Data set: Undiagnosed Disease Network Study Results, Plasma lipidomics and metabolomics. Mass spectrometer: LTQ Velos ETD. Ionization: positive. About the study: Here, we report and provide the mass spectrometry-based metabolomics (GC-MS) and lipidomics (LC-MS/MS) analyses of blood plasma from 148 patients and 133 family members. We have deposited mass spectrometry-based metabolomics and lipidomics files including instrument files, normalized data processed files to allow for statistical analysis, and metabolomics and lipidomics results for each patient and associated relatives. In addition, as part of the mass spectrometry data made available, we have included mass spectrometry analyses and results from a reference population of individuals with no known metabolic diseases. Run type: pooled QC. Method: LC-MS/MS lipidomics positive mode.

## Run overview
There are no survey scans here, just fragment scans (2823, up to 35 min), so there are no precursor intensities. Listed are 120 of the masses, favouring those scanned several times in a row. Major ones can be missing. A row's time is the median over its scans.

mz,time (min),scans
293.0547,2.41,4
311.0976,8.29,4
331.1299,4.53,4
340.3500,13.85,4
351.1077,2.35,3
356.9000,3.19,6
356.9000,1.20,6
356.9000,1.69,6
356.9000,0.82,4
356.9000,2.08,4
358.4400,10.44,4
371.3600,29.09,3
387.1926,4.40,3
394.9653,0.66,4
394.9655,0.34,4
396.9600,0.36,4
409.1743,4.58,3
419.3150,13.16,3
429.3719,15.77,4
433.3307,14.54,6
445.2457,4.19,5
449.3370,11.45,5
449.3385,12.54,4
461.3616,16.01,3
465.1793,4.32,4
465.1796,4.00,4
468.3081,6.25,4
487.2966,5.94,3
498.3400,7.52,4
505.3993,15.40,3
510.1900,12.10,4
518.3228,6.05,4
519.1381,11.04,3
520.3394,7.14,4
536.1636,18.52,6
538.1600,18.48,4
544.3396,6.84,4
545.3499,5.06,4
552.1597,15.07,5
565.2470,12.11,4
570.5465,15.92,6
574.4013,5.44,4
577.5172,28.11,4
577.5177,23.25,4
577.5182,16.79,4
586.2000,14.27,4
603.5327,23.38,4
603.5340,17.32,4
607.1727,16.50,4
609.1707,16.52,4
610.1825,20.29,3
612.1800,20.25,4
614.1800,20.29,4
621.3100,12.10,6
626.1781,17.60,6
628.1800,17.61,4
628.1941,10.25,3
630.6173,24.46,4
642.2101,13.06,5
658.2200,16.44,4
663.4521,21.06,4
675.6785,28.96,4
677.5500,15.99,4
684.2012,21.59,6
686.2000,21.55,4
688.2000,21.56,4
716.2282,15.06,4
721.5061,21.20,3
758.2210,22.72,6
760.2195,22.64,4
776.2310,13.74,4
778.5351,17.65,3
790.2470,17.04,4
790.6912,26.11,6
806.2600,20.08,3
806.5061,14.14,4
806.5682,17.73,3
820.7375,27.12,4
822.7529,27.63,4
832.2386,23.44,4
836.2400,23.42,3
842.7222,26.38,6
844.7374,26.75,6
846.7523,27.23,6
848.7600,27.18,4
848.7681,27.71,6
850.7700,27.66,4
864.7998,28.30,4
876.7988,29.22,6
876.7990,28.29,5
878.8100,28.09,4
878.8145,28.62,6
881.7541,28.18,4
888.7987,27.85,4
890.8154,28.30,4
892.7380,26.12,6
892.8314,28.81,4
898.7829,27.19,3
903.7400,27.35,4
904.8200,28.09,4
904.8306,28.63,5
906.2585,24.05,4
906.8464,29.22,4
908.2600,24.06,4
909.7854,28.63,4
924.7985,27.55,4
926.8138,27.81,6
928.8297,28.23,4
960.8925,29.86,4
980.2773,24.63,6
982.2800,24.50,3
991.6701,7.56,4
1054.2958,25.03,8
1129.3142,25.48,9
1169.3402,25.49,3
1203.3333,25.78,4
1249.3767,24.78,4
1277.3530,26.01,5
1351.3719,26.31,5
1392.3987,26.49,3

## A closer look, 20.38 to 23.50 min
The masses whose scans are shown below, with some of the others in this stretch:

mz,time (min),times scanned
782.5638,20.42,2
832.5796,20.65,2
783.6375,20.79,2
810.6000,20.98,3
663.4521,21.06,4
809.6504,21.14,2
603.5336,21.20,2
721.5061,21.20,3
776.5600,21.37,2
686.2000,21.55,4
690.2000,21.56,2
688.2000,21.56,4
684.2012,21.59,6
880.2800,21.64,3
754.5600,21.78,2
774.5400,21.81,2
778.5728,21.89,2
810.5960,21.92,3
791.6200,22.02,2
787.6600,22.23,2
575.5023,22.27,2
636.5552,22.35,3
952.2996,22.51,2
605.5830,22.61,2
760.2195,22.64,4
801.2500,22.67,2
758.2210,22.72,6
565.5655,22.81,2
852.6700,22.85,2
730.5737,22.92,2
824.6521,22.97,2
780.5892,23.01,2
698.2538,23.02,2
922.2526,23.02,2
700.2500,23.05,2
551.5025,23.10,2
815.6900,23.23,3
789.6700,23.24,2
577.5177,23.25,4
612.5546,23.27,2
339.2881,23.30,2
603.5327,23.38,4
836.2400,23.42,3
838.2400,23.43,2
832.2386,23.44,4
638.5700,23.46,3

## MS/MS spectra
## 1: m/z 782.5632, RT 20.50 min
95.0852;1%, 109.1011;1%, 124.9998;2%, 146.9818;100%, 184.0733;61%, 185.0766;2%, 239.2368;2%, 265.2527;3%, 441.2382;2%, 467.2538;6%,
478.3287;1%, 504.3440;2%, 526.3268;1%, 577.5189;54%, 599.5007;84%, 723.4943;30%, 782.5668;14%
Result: Lipid PC 34:1 (C42H82NO8P, [M+Na]+); chains and positions are not fixed.
Peak assignments:
- m/z 146.9818 C2H5NaO4P+
- m/z 467.2538 C23H41NaO6P+
- m/z 577.5189 C37H69O4+
- m/z 723.4943 C39H73NaO8P+
- m/z 782.5668 C42H82NNaO8P+ (precursor)

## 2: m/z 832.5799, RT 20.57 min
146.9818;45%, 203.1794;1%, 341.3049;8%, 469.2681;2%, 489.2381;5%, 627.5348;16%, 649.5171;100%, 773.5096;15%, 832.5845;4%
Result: Tentatively the lipid PC 38:4 (C46H84NO8P, [M+Na]+).
Peak assignments:
- m/z 146.9818 C2H5NaO4P+
- m/z 341.3049 C21H41O3+
- m/z 489.2381 C25H39NaO6P+
- m/z 627.5348 C41H71O4+
- m/z 773.5096 C43H75NaO8P+
- m/z 832.5845 C46H84NNaO8P+ (precursor)

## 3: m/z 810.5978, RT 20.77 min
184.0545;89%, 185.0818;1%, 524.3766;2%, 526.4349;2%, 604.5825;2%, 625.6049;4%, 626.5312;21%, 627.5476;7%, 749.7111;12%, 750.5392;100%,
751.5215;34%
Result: Best ion formula, uncertain: C46H85NO8P+.

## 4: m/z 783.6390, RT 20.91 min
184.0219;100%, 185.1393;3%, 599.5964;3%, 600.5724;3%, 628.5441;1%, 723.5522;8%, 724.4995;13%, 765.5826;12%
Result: Best ion formula, uncertain: C45H88N2O6P+. This scan alone may not settle the call. Some main peaks are unassigned, so the spectrum may be mixed.

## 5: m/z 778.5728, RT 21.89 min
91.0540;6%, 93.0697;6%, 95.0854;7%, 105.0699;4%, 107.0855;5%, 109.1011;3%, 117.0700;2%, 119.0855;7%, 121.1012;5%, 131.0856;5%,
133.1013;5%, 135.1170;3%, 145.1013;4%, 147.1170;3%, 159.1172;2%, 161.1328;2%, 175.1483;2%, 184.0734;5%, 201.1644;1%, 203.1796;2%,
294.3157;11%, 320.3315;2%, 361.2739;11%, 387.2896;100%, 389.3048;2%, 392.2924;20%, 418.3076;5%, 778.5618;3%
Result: Composition C45H81NO7P+; not identified further.
Peak assignments:
- m/z 91.0540 C7H7+
- m/z 93.0697 C7H9+
- m/z 95.0854 C7H11+
- m/z 105.0699 C8H9+
- m/z 107.0855 C8H11+
- m/z 119.0855 C9H11+
- m/z 121.1012 C9H13+
- m/z 131.0856 C10H11+
- m/z 133.1013 C10H13+
- m/z 184.0734 C5H15NO4P+
- m/z 294.3157 C20H40N+
- m/z 361.2739 C23H37O3+
- m/z 387.2896 C25H39O3+
- m/z 392.2924 C20H43NO4P+
- m/z 418.3076 C22H45NO4P+

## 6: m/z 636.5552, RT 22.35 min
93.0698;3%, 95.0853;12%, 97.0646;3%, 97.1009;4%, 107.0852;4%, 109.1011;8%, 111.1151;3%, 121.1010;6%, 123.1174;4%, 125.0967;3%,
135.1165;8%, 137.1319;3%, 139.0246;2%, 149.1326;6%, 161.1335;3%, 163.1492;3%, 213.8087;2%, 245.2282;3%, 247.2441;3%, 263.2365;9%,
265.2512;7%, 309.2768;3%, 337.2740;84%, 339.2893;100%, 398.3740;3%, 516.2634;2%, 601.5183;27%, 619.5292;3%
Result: diacylglycerol; DG 18:1_18:2; C39H70O5; [M+NH4]+. Chain lengths come from the fragments; sn-positions and double-bond positions are open.
Peak assignments:
- m/z 95.0853 C7H11+
- m/z 107.0852 C8H11+
- m/z 109.1011 C8H13+
- m/z 121.1010 C9H13+
- m/z 123.1174 C9H15+
- m/z 135.1165 C10H15+
- m/z 149.1326 C11H17+
- m/z 263.2365 C18H31O+
- m/z 337.2740 C21H37O3+
- m/z 339.2893 C21H39O3+
- m/z 601.5183 C39H69O4+

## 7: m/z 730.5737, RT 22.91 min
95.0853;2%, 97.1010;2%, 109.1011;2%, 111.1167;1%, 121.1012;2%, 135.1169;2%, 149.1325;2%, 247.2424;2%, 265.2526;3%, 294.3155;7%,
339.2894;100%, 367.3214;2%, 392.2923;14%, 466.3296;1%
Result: Composition C41H81NO7P+; not identified further. Class: Glycerophospholipids.
Peak assignments:
- m/z 294.3155 C20H40N+
- m/z 339.2894 C21H39O3+
- m/z 392.2923 C20H43NO4P+

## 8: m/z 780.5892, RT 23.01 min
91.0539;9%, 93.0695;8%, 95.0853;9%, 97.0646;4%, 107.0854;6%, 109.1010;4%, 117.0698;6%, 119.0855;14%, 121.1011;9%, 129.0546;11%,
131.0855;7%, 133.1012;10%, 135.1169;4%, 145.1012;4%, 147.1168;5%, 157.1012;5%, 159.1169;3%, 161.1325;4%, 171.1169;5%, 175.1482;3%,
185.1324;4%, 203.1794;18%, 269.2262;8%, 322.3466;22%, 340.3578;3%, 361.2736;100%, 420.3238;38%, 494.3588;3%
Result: Composition C45H83NO7P+; not identified further. Class: Glycerophospholipids.
Peak assignments:
- m/z 91.0539 C7H7+
- m/z 93.0695 C7H9+
- m/z 95.0853 C7H11+
- m/z 107.0854 C8H11+
- m/z 109.1010 C8H13+
- m/z 117.0698 C9H9+
- m/z 119.0855 C9H11+
- m/z 121.1011 C9H13+
- m/z 129.0546 C6H9O3+
- m/z 131.0855 C10H11+
- m/z 133.1012 C10H13+
- m/z 135.1169 C10H15+
- m/z 145.1012 C11H13+
- m/z 147.1168 C11H15+
- m/z 157.1012 C12H13+
- m/z 161.1325 C12H17+
- m/z 171.1169 C13H15+
- m/z 203.1794 C15H23+
- m/z 269.2262 C20H29+
- m/z 322.3466 C22H44N+
- m/z 361.2736 C23H37O3+
- m/z 420.3238 C22H47NO4P+

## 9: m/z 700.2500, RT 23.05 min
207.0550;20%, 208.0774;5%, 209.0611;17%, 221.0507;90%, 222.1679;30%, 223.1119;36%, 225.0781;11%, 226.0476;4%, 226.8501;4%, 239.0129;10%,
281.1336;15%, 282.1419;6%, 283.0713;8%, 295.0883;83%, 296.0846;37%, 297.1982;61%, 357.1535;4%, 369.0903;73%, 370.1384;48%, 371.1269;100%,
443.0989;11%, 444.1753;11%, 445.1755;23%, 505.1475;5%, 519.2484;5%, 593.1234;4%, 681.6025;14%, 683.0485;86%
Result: Likely siloxane background ion. This scan alone may not settle the call.

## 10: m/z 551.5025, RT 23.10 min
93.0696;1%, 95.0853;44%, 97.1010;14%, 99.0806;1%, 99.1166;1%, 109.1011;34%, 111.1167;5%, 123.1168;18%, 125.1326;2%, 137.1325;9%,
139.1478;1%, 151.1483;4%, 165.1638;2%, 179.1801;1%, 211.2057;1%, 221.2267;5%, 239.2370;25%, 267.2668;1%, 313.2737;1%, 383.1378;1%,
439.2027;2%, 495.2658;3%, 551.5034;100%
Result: Composition C35H67O4+; not identified further. Class: Glycerolipids.
Peak assignments:
- m/z 95.0853 C7H11+
- m/z 97.1010 C7H13+
- m/z 109.1011 C8H13+
- m/z 111.1167 C8H15+
- m/z 123.1168 C9H15+
- m/z 125.1326 C9H17+
- m/z 137.1325 C10H17+
- m/z 151.1483 C11H19+
- m/z 165.1638 C12H21+
- m/z 221.2267 C16H29+
- m/z 239.2370 C16H31O+
- m/z 551.5034 C35H67O4+ (precursor)

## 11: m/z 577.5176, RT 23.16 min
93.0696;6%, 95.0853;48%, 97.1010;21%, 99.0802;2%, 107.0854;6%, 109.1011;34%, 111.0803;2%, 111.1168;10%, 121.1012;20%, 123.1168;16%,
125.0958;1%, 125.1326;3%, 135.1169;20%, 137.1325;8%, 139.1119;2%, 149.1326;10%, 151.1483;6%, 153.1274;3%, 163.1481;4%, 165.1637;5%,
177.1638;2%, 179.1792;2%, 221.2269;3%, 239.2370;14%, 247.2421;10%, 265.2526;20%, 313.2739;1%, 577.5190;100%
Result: Composition C37H69O4+; not identified further. Class: Glycerolipids.
Peak assignments:
- m/z 93.0696 C7H9+
- m/z 95.0853 C7H11+
- m/z 97.1010 C7H13+
- m/z 107.0854 C8H11+
- m/z 109.1011 C8H13+
- m/z 111.0803 C7H11O+
- m/z 111.1168 C8H15+
- m/z 121.1012 C9H13+
- m/z 123.1168 C9H15+
- m/z 125.1326 C9H17+
- m/z 135.1169 C10H15+
- m/z 137.1325 C10H17+
- m/z 139.1119 C9H15O+
- m/z 149.1326 C11H17+
- m/z 151.1483 C11H19+
- m/z 153.1274 C10H17O+
- m/z 163.1481 C12H19+
- m/z 165.1637 C12H21+
- m/z 221.2269 C16H29+
- m/z 239.2370 C16H31O+
- m/z 247.2421 C18H31+
- m/z 265.2526 C18H33O+
- m/z 577.5190 C37H69O4+ (precursor)

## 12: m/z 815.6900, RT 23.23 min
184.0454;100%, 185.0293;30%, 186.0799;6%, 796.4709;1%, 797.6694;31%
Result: Best ion formula, uncertain: C47H94N2O6P+. The selected precursor is its M+2 isotope peak.

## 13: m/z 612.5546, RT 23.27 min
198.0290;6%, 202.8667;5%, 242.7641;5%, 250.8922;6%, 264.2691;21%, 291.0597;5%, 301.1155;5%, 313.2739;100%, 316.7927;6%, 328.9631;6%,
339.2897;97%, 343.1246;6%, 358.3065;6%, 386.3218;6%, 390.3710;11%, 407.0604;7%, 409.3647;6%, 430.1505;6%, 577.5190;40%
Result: Best ion formula, uncertain: C37H74NO5+. This scan alone may not settle the call.
Peak assignments:
- m/z 264.2691 C18H34N+
- m/z 313.2739 C19H37O3+
- m/z 339.2897 C21H39O3+
- m/z 577.5190 C37H69O4+

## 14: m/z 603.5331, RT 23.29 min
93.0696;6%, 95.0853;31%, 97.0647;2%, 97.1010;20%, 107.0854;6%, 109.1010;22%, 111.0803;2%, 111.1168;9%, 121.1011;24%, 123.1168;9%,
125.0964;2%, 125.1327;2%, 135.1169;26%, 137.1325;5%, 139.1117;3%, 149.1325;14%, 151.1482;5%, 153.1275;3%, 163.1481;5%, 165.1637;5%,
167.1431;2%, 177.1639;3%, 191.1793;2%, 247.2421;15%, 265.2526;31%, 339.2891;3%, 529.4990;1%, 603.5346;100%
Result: Ion C39H71O4+, likely [M+H-H2O]+ of C39H72O5; structure open.
Peak assignments:
- m/z 93.0696 C7H9+
- m/z 95.0853 C7H11+
- m/z 97.0647 C6H9O+
- m/z 97.1010 C7H13+
- m/z 107.0854 C8H11+
- m/z 109.1010 C8H13+
- m/z 111.0803 C7H11O+
- m/z 111.1168 C8H15+
- m/z 121.1011 C9H13+
- m/z 123.1168 C9H15+
- m/z 125.0964 C8H13O+
- m/z 125.1327 C9H17+
- m/z 135.1169 C10H15+
- m/z 137.1325 C10H17+
- m/z 139.1117 C9H15O+
- m/z 149.1325 C11H17+
- m/z 151.1482 C11H19+
- m/z 153.1275 C10H17O+
- m/z 163.1481 C12H19+
- m/z 165.1637 C12H21+
- m/z 167.1431 C11H19O+
- m/z 177.1639 C13H21+
- m/z 191.1793 C14H23+
- m/z 247.2421 C18H31+
- m/z 265.2526 C18H33O+
- m/z 339.2891 C21H39O3+
- m/z 529.4990 C36H65O2+
- m/z 603.5346 C39H71O4+ (precursor)

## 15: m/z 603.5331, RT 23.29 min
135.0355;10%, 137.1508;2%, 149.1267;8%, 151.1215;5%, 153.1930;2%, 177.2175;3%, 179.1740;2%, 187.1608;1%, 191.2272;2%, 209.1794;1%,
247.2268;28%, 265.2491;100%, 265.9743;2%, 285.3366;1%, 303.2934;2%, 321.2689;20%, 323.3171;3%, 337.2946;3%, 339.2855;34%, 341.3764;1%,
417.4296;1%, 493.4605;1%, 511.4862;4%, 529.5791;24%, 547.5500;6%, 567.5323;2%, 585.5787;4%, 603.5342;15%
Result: Composition C39H71O4+; not identified further. This scan alone may not settle the call. Some main peaks are unassigned, so the spectrum may be mixed.

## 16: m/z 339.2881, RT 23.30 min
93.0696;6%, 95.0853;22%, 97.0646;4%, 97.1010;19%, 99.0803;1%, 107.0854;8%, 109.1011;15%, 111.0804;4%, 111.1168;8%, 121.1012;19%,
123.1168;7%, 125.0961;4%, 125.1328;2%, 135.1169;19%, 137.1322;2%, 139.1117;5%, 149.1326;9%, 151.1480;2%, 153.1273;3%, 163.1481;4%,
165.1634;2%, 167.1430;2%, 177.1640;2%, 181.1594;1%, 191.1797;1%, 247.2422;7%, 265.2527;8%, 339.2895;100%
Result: Composition C21H39O3+; not identified further.
Peak assignments:
- m/z 93.0696 C7H9+
- m/z 95.0853 C7H11+
- m/z 97.0646 C6H9O+
- m/z 97.1010 C7H13+
- m/z 99.0803 C6H11O+
- m/z 107.0854 C8H11+
- m/z 109.1011 C8H13+
- m/z 111.0804 C7H11O+
- m/z 111.1168 C8H15+
- m/z 121.1012 C9H13+
- m/z 123.1168 C9H15+
- m/z 125.0961 C8H13O+
- m/z 125.1328 C9H17+
- m/z 135.1169 C10H15+
- m/z 137.1322 C10H17+
- m/z 139.1117 C9H15O+
- m/z 149.1326 C11H17+
- m/z 151.1480 C11H19+
- m/z 153.1273 C10H17O+
- m/z 163.1481 C12H19+
- m/z 165.1634 C12H21+
- m/z 167.1430 C11H19O+
- m/z 177.1640 C13H21+
- m/z 191.1797 C14H23+
- m/z 247.2422 C18H31+
- m/z 265.2527 C18H33O+
- m/z 339.2895 C21H39O3+ (precursor)

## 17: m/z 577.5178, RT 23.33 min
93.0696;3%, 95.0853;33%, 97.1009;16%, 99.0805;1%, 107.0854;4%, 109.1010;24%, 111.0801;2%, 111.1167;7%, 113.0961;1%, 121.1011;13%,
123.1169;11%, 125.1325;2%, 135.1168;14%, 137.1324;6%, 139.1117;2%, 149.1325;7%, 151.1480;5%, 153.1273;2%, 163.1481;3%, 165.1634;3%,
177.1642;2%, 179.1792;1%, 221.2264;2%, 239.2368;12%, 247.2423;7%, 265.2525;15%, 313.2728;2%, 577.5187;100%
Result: Composition C37H69O4+; not identified further. Class: Glycerolipids.
Peak assignments:
- m/z 93.0696 C7H9+
- m/z 95.0853 C7H11+
- m/z 97.1009 C7H13+
- m/z 99.0805 C6H11O+
- m/z 107.0854 C8H11+
- m/z 109.1010 C8H13+
- m/z 111.0801 C7H11O+
- m/z 111.1167 C8H15+
- m/z 121.1011 C9H13+
- m/z 123.1169 C9H15+
- m/z 125.1325 C9H17+
- m/z 135.1168 C10H15+
- m/z 137.1324 C10H17+
- m/z 139.1117 C9H15O+
- m/z 149.1325 C11H17+
- m/z 151.1480 C11H19+
- m/z 153.1273 C10H17O+
- m/z 163.1481 C12H19+
- m/z 165.1634 C12H21+
- m/z 177.1642 C13H21+
- m/z 221.2264 C16H29+
- m/z 239.2368 C16H31O+
- m/z 247.2423 C18H31+
- m/z 265.2525 C18H33O+
- m/z 313.2728 C19H37O3+
- m/z 577.5187 C37H69O4+ (precursor)

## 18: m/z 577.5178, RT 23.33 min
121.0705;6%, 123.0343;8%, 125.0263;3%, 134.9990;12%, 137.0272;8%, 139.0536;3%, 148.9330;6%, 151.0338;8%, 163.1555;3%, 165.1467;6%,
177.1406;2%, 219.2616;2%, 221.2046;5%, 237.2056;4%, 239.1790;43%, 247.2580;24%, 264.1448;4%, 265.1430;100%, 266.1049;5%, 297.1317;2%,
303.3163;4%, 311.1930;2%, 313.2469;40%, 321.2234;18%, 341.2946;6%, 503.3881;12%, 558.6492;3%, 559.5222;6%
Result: Best ion formula, uncertain: C37H69O4+.

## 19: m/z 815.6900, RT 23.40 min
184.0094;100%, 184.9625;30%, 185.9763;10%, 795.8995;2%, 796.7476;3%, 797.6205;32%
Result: Best ion formula, uncertain: C47H94N2O6P+. The selected precursor is its M+2 isotope peak.

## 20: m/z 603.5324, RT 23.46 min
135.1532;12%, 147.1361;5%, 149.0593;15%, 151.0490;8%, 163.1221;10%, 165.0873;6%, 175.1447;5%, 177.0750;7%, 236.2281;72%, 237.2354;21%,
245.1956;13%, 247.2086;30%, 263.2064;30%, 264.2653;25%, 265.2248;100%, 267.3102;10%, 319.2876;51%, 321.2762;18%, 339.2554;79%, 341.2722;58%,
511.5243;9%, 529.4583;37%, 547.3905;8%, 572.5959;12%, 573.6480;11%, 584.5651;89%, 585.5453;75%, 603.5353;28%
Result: Composition C39H71O4+; not identified further. This scan alone may not settle the call. Some main peaks are unassigned, so the spectrum may be mixed.

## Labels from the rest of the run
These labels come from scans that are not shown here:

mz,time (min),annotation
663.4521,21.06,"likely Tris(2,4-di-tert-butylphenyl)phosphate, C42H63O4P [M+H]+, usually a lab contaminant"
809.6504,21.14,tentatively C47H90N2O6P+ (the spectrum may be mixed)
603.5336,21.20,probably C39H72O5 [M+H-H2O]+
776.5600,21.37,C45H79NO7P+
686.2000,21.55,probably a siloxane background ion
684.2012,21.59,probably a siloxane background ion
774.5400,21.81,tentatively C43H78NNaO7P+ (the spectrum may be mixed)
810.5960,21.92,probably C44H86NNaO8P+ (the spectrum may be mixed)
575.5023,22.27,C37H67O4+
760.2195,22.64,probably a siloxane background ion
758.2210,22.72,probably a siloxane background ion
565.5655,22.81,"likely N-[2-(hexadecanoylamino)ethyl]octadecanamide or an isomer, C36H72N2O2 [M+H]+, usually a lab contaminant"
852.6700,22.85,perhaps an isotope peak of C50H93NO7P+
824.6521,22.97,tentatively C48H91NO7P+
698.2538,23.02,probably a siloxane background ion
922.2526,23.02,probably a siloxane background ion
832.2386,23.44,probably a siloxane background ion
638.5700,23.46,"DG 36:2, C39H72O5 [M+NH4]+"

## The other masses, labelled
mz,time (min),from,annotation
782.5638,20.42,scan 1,"PC 34:1, C42H82NO8P [M+Na]+"
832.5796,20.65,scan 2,"tentatively PC 38:4, C46H84NO8P [M+Na]+"
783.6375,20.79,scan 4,tentatively C45H88N2O6P+ (the spectrum may be mixed)
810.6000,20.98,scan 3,tentatively C46H85NO8P+
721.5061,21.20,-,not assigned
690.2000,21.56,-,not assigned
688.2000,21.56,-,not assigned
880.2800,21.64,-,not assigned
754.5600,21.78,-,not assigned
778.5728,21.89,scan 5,C45H81NO7P+
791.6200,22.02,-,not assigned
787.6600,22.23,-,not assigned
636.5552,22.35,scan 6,"DG 18:1_18:2, C39H70O5 [M+NH4]+"
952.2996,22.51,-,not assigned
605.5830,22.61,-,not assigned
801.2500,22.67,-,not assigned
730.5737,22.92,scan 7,C41H81NO7P+
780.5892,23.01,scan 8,C45H83NO7P+
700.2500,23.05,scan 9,probably a siloxane background ion
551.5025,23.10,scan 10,C35H67O4+
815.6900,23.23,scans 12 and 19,perhaps an isotope peak of C47H94N2O6P+
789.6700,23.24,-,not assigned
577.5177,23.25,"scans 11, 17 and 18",C37H69O4+
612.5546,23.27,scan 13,tentatively C37H74NO5+
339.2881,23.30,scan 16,C21H39O3+
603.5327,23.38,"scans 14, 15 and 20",probably C39H72O5 [M+H-H2O]+
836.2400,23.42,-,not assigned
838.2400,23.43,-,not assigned